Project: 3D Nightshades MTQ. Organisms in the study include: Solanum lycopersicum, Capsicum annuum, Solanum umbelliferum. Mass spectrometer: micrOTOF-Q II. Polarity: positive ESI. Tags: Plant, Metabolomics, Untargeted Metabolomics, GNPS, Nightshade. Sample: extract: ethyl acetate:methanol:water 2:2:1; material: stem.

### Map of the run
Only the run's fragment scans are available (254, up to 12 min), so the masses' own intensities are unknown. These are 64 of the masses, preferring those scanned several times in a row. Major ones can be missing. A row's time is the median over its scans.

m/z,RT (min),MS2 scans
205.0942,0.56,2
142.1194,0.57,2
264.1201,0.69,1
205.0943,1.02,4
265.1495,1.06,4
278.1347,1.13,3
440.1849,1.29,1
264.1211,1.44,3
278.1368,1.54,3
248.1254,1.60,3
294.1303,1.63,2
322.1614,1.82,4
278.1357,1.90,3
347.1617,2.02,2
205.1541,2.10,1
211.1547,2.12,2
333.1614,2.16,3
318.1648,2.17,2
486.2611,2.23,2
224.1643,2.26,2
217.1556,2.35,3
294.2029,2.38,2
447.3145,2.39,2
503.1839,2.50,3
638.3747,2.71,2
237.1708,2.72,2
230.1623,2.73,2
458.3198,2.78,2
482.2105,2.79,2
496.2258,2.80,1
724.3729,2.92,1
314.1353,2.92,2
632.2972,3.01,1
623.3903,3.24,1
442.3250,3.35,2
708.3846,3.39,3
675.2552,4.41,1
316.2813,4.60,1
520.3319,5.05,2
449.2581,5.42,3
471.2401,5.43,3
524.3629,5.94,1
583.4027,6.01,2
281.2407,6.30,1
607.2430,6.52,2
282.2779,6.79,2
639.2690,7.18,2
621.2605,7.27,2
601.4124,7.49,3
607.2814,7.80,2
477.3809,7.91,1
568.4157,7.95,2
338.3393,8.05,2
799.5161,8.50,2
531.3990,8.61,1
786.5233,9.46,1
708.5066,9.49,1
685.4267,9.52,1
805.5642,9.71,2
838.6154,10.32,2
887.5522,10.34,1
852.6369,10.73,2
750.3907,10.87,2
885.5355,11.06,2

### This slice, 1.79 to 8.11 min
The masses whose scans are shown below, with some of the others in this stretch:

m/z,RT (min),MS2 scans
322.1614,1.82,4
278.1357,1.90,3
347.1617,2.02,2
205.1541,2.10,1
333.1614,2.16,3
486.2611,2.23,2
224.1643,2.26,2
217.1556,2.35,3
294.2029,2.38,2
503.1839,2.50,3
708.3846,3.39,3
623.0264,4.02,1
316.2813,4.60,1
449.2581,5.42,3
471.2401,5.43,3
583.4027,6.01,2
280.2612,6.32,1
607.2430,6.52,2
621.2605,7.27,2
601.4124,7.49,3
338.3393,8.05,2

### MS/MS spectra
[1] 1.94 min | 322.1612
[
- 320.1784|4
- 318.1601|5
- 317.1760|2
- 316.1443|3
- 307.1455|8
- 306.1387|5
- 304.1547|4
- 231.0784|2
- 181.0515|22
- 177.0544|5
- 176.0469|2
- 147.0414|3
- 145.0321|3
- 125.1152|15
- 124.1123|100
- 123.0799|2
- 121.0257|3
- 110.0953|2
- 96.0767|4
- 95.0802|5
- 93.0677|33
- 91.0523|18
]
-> Tentatively COc1cc(C(=O)OC2CC3CCC(C2)N3C)cc(OC)c1O (C17H23NO5, [M+H]+). Likely class: Benzene and substituted derivatives.
Structure candidates for C17H23NO5 [M+H]+, most likely first:
COc1cc(C(=O)OC2CC3CCC(C2)N3C)cc(OC)c1O: 0.53
not listed: 0.47
Peak assignments:
124.1123 = C8H14N+ loss of C9H10O5
177.0544 = C10H9O3+ loss of C7H15NO2
181.0515 = C9H9O4+ loss of C8H15NO
304.1547 = C17H22NO4+ loss of H2O

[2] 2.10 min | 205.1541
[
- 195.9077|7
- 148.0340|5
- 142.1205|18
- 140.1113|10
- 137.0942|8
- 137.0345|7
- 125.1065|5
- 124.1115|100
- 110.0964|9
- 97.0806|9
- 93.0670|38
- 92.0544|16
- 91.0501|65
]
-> Tentative composition C9H21N2O3+.
Peak assignments:
91.0501 = C2H7N2O2+ loss of C7H14O
93.0670 = C2H9N2O2+ loss of C7H12O
110.0964 = C7H12N+
124.1115 = C8H14N+
125.1065 = C7H13N2+

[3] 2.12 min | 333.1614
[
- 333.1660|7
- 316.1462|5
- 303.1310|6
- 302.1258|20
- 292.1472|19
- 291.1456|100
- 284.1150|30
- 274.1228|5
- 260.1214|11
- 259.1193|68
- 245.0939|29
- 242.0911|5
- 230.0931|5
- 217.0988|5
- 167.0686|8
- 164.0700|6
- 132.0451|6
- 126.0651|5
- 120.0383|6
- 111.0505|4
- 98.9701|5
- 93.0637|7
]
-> Reads as metal adduct ion.

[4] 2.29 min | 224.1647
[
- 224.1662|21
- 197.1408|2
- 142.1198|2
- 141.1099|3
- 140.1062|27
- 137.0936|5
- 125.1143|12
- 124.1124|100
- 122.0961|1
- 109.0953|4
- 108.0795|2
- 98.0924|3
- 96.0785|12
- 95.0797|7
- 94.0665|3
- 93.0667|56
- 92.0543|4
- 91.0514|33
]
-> [M+H]+ of C13H21NO2; a weak lead is Tropigline, CC=C(C)C(=O)OC1CC2CCC(C1)N2C or something close to it. Likely class: Tropane alkaloids. This scan alone may not settle the call.
Structure candidates for C13H21NO2 [M+H]+, most likely first:
Tropigline, CC=C(C)C(=O)OC1CC2CCC(C1)N2C: 0.47
CC=C(C)C(=O)OC12CCCC(CC1)N2C: 0.04
not listed: 0.49
Peak assignments:
124.1124 = C8H14N+ loss of C5H8O2
140.1062 = C8H14NO+ loss of C5H8O
224.1662 = precursor

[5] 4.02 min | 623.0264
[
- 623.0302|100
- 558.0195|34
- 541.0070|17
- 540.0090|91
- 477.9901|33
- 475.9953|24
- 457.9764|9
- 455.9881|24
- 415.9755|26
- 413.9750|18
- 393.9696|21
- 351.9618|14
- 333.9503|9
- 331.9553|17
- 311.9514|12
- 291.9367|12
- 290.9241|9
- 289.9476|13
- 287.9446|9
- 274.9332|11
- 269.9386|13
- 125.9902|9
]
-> Reads as inorganic or metal-containing ion. This scan alone may not settle the call.

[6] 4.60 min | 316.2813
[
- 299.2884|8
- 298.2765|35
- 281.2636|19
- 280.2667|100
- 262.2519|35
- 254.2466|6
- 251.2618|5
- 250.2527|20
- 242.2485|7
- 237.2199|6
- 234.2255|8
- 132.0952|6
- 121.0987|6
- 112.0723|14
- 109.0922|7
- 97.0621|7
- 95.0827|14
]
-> Tentative composition C18H38NO3+.
Peak assignments:
237.2199 = C16H29O+
242.2485 = C15H32NO+ loss of C3H6O2
250.2527 = C17H32N+
254.2466 = C16H32NO+ loss of C2H6O2
262.2519 = C18H32N+ loss of 3 H2O
280.2667 = C18H34NO+ loss of 2 H2O
298.2765 = C18H36NO2+ loss of H2O

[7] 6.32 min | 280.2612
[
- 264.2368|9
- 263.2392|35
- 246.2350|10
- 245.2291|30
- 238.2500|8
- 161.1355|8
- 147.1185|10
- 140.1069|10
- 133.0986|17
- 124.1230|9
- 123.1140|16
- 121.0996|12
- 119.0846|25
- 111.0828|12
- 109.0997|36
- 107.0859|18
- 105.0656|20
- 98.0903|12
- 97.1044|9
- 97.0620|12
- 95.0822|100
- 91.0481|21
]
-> Tentative composition C18H34NO+. Much of the strong signal is not assigned to this ion.

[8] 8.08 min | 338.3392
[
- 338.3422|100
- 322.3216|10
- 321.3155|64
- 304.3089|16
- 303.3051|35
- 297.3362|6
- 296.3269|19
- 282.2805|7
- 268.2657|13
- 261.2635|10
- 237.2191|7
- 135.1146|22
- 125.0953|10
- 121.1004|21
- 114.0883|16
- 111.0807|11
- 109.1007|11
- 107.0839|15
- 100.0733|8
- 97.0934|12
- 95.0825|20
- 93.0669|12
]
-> Tentatively the lipid FA 22:1 amide (C22H43NO, [M+H]+).
Peak assignments:
107.0839 = C8H11+
109.1007 = C8H13+
111.0807 = C7H11O+
121.1004 = C9H13+
125.0953 = C8H13O+
237.2191 = C16H29O+ loss of C6H15N
268.2657 = C17H34NO+ loss of C5H10
282.2805 = C18H36NO+ loss of C4H8
303.3051 = C22H39+ loss of H2O + NH3
321.3155 = C22H41O+ loss of NH3
338.3422 = precursor

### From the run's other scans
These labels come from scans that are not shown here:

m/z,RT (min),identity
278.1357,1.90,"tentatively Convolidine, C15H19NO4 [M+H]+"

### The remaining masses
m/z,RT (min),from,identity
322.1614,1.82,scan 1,"tentatively COc1cc(C(=O)OC2CC3CCC(C2)N3C)cc(OC)c1O, C17H23NO5 [M+H]+"
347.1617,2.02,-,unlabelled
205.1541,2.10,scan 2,tentatively C9H21N2O3+
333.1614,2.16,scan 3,probably a metal adduct ion
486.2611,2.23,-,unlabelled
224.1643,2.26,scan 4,"tentatively Tropigline or an isomer, C13H21NO2 [M+H]+"
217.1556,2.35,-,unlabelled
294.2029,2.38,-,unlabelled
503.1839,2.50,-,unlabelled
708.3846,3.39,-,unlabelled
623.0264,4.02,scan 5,probably an inorganic or metal-containing ion
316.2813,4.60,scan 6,tentatively C18H38NO3+
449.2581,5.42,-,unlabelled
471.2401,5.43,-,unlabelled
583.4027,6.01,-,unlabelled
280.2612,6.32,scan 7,tentatively C18H34NO+ (the spectrum may be mixed)
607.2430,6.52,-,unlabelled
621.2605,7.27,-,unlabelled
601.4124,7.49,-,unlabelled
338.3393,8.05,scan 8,"tentatively FA 22:1 amide, C22H43NO [M+H]+, usually a lab contaminant"